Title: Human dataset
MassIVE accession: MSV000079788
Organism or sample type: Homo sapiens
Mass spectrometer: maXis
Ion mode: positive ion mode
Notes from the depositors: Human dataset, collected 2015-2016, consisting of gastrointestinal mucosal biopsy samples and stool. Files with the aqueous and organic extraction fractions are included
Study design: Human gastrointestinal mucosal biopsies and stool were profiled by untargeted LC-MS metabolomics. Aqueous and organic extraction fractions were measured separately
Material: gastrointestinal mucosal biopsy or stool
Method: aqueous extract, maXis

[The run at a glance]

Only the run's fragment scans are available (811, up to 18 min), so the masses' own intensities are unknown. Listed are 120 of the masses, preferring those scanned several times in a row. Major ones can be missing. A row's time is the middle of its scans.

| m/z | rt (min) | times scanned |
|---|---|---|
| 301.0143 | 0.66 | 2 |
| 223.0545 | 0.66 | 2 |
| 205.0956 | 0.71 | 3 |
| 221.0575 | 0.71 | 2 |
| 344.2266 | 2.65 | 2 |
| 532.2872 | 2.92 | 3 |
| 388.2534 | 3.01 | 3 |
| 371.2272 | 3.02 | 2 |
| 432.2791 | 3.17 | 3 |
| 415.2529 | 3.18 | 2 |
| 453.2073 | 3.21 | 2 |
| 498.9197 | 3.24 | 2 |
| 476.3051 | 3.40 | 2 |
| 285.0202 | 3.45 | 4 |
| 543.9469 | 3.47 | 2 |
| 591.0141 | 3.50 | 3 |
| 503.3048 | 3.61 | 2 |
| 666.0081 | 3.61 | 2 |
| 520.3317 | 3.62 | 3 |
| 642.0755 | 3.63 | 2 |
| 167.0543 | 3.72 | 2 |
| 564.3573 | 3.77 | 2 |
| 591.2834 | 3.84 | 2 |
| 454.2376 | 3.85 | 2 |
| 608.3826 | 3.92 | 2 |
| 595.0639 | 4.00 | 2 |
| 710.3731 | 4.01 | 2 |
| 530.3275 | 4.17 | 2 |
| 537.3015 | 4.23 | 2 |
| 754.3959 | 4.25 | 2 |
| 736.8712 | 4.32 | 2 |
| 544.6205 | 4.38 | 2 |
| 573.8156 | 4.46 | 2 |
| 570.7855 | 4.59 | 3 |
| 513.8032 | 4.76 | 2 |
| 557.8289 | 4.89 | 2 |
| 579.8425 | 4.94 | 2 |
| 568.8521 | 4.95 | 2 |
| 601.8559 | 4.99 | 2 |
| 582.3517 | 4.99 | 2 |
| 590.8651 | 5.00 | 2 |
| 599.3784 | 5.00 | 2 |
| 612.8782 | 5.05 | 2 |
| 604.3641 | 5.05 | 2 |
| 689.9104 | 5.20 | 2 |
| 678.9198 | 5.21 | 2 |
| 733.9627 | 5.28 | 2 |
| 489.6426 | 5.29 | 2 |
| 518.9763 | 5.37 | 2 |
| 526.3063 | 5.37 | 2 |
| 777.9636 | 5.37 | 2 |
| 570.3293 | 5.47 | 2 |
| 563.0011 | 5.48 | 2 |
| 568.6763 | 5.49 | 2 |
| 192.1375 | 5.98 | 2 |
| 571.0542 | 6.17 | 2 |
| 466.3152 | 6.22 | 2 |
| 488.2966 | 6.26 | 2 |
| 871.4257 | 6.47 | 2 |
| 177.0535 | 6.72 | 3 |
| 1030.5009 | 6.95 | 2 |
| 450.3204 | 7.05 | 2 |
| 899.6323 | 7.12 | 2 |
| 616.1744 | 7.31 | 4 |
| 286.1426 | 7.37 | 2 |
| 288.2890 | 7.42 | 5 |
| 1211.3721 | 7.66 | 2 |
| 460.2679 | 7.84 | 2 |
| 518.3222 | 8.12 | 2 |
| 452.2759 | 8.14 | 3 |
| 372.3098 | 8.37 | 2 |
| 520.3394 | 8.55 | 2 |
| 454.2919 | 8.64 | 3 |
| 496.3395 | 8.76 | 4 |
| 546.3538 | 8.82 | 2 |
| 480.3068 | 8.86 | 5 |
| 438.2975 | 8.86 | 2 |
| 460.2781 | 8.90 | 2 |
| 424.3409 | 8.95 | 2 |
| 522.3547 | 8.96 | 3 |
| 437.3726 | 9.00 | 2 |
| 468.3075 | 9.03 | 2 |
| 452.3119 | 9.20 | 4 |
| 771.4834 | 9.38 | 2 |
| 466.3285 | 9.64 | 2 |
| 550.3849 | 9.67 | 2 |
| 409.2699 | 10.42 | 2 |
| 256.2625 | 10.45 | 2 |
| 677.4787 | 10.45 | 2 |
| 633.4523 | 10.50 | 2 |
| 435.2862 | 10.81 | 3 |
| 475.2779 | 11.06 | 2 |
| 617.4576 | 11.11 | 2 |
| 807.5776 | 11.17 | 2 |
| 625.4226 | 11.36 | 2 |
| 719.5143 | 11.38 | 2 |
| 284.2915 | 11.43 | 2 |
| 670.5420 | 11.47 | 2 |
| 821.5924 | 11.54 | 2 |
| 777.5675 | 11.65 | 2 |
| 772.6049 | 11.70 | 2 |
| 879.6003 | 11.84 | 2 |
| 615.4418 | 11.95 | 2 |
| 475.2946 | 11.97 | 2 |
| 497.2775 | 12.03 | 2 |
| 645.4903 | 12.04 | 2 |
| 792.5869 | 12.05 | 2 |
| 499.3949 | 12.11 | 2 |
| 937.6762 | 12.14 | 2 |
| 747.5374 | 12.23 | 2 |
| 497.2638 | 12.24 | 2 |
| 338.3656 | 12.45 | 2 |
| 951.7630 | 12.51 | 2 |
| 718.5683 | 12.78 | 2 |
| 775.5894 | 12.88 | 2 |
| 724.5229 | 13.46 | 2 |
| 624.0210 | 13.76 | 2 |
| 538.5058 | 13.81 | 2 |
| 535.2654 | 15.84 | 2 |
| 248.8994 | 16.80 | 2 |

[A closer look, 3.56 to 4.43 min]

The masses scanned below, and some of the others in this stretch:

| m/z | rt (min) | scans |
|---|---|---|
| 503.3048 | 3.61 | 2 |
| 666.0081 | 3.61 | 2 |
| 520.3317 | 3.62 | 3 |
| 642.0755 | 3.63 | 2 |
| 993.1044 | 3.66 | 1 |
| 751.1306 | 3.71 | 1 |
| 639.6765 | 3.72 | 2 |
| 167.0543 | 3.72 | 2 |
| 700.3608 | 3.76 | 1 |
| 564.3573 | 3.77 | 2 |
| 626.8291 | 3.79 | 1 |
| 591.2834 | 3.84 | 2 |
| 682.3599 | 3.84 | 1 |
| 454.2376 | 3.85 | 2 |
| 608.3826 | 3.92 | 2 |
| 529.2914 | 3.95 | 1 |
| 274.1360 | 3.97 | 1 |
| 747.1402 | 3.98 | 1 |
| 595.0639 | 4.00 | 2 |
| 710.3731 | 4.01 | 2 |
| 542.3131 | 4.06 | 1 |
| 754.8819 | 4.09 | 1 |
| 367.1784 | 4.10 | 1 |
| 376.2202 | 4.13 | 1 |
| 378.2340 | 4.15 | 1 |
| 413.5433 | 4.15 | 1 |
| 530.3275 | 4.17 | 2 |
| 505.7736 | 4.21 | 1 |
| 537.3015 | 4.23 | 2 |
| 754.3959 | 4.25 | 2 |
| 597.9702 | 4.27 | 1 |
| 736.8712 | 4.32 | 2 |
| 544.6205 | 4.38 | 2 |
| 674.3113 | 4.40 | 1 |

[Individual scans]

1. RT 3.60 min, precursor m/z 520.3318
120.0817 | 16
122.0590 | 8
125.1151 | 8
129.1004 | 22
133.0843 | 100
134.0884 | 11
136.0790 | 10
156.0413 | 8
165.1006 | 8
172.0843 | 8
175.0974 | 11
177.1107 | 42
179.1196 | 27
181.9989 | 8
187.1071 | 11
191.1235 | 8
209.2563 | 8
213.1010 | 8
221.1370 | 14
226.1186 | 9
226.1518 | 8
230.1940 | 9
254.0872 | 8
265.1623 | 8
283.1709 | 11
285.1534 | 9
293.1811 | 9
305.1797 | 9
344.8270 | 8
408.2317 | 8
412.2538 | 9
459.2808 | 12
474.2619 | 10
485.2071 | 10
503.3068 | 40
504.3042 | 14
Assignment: Likely undecaethylene glycol, OCCOCCOCCOCCOCCOCCOCCOCCOCCOCCOCCO (C22H46O12, [M+NH4]+). A better scan would help confirm this. Estimated probability 0.73.
Structure candidates for C22H46O12 [M+NH4]+, most likely first:
- undecaethylene glycol, OCCOCCOCCOCCOCCOCCOCCOCCOCCOCCOCCO, p=73%
- none of these, p=27%
Peak formulas, by exact mass:
- 133.0843: C6H13O3+ (piece *CCOCCOCCO)
- 177.1107: C8H17O4+ (piece *CCOCCOCCOCCO)
- 221.1370: C10H21O5+ (piece *CCOCCOCCOCCOCCO)
- 254.0872: C8H16NO8+
- 265.1623: C12H25O6+ (piece *CCOCCOCCOCCOCCOCCO)
- 283.1709: C12H27O7+ (piece *OCCOCCOCCOCCOCCOCCO)
- 285.1534: C11H25O8+
- 503.3068: C22H47O12+ (NH3 lost)

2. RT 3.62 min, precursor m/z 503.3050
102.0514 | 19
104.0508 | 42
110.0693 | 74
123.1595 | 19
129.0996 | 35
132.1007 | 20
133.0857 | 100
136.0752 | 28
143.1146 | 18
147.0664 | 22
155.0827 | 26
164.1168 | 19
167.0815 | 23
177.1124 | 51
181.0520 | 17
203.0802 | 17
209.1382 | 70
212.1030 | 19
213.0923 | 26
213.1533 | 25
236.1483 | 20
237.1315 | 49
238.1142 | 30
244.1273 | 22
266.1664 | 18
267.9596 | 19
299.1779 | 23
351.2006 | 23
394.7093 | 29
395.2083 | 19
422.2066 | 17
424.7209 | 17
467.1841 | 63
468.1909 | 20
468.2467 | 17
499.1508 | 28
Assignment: Comes out with scan 1, and together they fit one molecule, C22H46O12, as [M+NH4]+ there and [M+H]+ here. So this ion is probably C22H47O12+.

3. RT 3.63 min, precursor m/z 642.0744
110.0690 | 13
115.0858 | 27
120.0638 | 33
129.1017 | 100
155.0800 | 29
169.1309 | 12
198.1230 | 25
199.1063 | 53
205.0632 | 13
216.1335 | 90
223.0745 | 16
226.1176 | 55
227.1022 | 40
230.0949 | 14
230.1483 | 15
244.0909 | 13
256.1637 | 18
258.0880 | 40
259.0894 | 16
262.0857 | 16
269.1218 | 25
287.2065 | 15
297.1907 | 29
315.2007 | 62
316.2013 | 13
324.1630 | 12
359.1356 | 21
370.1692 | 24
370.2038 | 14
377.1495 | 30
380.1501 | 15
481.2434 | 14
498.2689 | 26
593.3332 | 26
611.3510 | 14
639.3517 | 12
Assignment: By mass alone: 120.0638 C4H10NO3+, 115.0858 C5H11N2O+. No formula scored well. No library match.

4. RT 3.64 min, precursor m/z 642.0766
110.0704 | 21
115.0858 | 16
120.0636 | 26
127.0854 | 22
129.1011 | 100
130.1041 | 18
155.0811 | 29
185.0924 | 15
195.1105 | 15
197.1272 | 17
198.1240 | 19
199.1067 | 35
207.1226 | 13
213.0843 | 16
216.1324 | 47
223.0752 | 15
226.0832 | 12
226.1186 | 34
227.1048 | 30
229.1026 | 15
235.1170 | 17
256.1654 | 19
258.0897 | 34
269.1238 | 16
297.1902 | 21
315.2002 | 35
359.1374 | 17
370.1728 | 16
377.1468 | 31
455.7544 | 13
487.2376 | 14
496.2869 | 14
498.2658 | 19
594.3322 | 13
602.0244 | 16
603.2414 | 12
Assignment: By mass alone: 120.0636 C4H10NO3+, 115.0858 C5H11N2O+. No formula scored well. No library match.

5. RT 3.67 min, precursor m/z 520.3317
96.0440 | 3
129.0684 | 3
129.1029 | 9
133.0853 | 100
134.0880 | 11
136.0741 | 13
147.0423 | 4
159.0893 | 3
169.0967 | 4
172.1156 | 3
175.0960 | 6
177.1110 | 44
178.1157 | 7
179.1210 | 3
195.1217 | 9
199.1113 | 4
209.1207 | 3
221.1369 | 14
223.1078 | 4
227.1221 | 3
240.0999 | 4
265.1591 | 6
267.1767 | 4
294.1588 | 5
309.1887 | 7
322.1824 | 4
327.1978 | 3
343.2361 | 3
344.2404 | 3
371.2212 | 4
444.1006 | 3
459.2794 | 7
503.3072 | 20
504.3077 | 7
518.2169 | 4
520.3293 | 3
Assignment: Likely undecaethylene glycol, OCCOCCOCCOCCOCCOCCOCCOCCOCCOCCOCCO (C22H46O12, [M+NH4]+). Estimated probability 0.85. Likely class: Organooxygen compounds.
Structure candidates for C22H46O12 [M+NH4]+, most likely first:
- undecaethylene glycol, OCCOCCOCCOCCOCCOCCOCCOCCOCCOCCOCCO, p=85%
- none of these, p=15%
Peak formulas, by exact mass:
- 133.0853: C6H13O3+ (piece *CCOCCOCCO)
- 147.0423: C9H7O2+
- 175.0960: C8H15O4+
- 177.1110: C8H17O4+ (piece *CCOCCOCCOCCO)
- 195.1217: C8H19O5+ (piece *OCCOCCOCCOCCO)
- 221.1369: C10H21O5+ (piece *CCOCCOCCOCCOCCO)
- 459.2794: C20H43O11+ (piece *OCCOCCOCCOCCOCCOCCOCCOCCOCCOCCO)
- 520.3293: C22H50NO12+ precursor

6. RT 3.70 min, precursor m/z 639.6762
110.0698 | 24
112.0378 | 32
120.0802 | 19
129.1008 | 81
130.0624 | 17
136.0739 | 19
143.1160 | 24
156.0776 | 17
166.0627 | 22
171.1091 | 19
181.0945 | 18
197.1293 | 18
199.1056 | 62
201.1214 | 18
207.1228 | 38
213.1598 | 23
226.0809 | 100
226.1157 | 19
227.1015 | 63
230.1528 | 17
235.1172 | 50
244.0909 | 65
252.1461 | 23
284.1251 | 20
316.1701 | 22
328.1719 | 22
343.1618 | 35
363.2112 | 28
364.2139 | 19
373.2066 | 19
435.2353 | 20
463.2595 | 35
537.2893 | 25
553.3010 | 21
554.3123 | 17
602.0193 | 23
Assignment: By mass alone: 120.0802 C8H10N+. Possible markers: 120.0802 (phenylalanine immonium). No formula scored well. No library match.

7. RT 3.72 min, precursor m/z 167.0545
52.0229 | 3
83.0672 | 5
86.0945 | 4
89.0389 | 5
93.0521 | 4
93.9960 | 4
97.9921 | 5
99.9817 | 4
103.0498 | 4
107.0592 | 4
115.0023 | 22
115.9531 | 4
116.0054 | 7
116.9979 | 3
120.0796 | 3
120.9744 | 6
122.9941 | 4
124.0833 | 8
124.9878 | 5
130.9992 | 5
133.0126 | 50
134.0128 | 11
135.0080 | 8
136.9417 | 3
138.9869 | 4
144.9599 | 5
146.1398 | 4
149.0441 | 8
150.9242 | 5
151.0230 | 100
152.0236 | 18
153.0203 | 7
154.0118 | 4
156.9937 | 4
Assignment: Ion formula probably C5H11O6+. A better scan would help confirm this. Estimated probability 0.84.
Structure candidates for C5H10O6 [M+H]+, most likely first:
- Xylonic acid, O=C(O)C(O)C(O)C(O)CO, p=25%
- Xylan,Birch, OC1OC(O)C(O)C(O)C1O, p=3%
- none of these, p=72%
Peak formulas, by exact mass:
- 115.0023: C4H3O4+
- 133.0126: C4H5O5+
- 149.0441: C5H9O5+ (H2O lost)
- 151.0230: C4H7O6+ (CH4 lost)

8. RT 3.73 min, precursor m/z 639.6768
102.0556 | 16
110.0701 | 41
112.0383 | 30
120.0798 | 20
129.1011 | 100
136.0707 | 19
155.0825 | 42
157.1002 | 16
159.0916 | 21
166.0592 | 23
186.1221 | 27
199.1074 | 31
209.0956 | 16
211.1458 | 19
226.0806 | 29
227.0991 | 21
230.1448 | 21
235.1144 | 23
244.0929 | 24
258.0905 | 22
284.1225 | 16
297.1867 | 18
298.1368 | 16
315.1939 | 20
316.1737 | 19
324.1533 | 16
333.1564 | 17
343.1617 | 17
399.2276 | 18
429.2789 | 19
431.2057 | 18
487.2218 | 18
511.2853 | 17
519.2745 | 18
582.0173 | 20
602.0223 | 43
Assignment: By mass alone: 157.1002 C12H13+, 120.0798 C8H10N+, 112.0383 C5H6NO2+. Possible markers: 120.0798 (phenylalanine immonium). No formula scored well. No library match.

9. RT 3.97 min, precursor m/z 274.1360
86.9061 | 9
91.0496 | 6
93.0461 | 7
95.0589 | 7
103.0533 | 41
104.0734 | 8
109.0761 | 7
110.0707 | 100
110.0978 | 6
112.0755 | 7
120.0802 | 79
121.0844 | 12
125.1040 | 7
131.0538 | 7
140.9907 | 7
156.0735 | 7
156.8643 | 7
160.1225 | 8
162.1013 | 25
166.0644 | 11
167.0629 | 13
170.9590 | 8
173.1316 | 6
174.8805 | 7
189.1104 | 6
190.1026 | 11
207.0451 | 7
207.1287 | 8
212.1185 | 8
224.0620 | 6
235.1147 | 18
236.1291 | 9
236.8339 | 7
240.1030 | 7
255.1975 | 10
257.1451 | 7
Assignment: Candidate ion formulas, none certain: C15H20N3S+ 0.58. If right, neutral C15H19N3S, [M+H]+. Under C15H20N3S+: fragment formulas: 173.1316 C13H17+, 167.0629 C8H11N2S+, 166.0644 C12H8N+, 162.1013 C9H12N3+, 120.0802 C8H10N+, 110.0707 C5H8N3+, 109.0761 C6H9N2+, 103.0533 C8H7+, 95.0589 C5H7N2+, 93.0461 C2H9N2S+. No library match.

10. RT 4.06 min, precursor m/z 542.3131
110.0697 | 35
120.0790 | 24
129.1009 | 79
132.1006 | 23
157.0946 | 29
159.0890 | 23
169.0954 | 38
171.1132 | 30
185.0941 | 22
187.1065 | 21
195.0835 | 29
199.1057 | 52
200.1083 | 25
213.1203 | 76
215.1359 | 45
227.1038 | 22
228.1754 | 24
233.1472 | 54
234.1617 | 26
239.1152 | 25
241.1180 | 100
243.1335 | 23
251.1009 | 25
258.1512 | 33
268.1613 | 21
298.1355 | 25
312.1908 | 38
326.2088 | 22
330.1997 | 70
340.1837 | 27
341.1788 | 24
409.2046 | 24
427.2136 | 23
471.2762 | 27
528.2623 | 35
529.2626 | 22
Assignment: Ion formula probably C25H44N5O8+. The call may need more than this one scan. Estimated probability 0.58.
Peak formulas, by exact mass:
- 110.0697: C5H8N3+
- 120.0790: C8H10N+
- 129.1009: C6H13N2O+
- 132.1006: C6H14NO2+
- 169.0954: C8H13N2O2+
- 185.0941: C13H13O+
- 187.1065: C8H15N2O3+
- 199.1057: C9H15N2O3+
- 233.1472: C10H21N2O4+
- 239.1152: C15H15N2O+
- 241.1180: C11H17N2O4+
- 243.1335: C11H19N2O4+
- 251.1009: C12H15N2O4+
- 312.1908: C15H26N3O4+
- 330.1997: C15H28N3O5+
- 340.1837: C16H26N3O5+
- 341.1788: C15H25N4O5+
- 409.2046: C19H29N4O6+
- 427.2136: C19H31N4O7+
- 471.2762: C22H39N4O7+ (C3H5NO lost)

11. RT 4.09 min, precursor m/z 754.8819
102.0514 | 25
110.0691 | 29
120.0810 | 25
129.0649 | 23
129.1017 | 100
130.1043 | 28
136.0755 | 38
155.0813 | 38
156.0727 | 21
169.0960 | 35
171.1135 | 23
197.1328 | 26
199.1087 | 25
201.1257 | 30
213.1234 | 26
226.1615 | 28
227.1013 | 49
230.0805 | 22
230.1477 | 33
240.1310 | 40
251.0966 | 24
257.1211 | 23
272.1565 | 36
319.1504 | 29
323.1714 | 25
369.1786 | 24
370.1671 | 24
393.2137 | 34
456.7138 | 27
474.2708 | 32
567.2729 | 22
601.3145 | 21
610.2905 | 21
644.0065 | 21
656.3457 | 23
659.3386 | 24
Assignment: By mass alone: 136.0755 C8H10NO+, 120.0810 C8H10N+. Possible markers: 136.0755 (tyrosine immonium), 120.0810 (phenylalanine immonium). No formula scored well. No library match.

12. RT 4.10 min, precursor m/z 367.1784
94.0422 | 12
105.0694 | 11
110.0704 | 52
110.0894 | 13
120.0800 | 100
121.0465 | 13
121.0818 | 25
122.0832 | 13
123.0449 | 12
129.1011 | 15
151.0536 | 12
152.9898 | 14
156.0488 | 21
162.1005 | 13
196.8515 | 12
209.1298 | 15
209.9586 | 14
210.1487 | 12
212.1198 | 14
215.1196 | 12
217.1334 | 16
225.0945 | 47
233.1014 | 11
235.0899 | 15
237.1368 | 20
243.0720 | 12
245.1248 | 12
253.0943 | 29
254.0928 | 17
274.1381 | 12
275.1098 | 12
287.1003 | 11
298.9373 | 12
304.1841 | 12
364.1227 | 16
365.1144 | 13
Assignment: By mass alone: 120.0800 C8H10N+, 105.0694 C8H9+. Possible markers: 120.0800 (phenylalanine immonium). No formula scored well. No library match.

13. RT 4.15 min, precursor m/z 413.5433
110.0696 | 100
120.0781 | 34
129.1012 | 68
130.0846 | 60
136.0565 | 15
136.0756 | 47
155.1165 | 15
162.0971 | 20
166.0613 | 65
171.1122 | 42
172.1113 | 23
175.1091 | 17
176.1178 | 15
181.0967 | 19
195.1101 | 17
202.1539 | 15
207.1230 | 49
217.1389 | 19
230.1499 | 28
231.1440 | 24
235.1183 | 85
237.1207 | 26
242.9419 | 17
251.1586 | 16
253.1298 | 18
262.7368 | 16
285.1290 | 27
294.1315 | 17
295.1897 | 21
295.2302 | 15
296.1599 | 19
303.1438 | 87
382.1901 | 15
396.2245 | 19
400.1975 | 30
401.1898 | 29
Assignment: By mass alone: 172.1113 C12H14N+, 136.0756 C8H10NO+. Possible markers: 136.0756 (tyrosine immonium). No formula scored well. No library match.

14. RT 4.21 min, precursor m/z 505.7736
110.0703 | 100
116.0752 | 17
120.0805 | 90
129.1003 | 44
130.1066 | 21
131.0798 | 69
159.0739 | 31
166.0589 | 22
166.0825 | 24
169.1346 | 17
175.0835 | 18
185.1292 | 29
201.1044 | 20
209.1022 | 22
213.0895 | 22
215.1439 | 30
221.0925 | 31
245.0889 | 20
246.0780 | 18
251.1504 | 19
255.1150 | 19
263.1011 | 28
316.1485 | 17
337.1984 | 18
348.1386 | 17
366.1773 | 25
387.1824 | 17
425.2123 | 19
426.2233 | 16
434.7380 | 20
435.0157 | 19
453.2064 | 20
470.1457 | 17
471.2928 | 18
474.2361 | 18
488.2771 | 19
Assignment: By mass alone: 131.0798 C5H11N2O2+, 120.0805 C8H10N+. Possible markers: 120.0805 (phenylalanine immonium). No formula scored well. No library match.

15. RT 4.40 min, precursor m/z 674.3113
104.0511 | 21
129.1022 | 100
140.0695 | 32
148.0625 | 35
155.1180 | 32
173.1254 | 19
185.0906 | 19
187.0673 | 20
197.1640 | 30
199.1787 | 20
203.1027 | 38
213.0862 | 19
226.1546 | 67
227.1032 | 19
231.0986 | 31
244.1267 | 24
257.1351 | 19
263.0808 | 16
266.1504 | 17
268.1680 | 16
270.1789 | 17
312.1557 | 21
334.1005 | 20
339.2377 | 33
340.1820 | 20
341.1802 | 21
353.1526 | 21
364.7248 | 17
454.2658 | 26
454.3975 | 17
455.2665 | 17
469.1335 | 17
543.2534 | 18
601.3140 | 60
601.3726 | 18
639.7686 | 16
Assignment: By mass alone: 155.1180 C8H15N2O+, 129.1022 C6H13N2O+. No formula scored well. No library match.

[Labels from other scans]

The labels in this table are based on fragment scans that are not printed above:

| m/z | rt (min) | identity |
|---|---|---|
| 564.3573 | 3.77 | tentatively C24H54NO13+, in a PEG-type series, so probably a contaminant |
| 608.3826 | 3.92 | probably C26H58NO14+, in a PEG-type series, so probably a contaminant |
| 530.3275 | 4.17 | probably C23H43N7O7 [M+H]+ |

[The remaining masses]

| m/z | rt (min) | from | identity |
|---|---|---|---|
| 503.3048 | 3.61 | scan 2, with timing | probably [M+H]+ of the molecule that gives 520.3317 (likely undecaethylene glycol), usually a lab contaminant |
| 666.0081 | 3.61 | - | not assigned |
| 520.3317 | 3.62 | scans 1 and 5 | likely undecaethylene glycol, C22H46O12 [M+NH4]+, usually a lab contaminant |
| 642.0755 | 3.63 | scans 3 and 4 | not assigned |
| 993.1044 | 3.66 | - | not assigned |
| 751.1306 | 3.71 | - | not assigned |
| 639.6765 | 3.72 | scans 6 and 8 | not assigned |
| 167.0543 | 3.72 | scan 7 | tentatively C5H11O6+ |
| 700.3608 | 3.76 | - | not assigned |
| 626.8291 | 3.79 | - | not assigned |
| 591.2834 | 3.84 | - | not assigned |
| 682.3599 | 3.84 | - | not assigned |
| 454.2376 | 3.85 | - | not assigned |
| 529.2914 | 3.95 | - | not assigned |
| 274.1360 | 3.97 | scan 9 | not assigned |
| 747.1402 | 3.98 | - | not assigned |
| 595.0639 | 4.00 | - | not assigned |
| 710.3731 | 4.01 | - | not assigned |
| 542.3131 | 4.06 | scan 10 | tentatively C25H44N5O8+ |
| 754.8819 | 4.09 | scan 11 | not assigned |
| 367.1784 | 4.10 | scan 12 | not assigned |
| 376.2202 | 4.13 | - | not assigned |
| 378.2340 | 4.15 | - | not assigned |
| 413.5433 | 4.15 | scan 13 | not assigned |
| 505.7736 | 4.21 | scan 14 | not assigned |
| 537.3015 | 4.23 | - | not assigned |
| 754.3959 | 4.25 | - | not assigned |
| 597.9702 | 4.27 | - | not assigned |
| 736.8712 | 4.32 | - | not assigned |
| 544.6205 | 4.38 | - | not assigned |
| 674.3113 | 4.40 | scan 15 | not assigned |

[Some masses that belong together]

- At 3.62 min, 2 masses probably come from one molecule, likely undecaethylene glycol (C22H46O12), usually a lab contaminant: 520.3317 [M+NH4]+ and 503.3048 [M+H]+.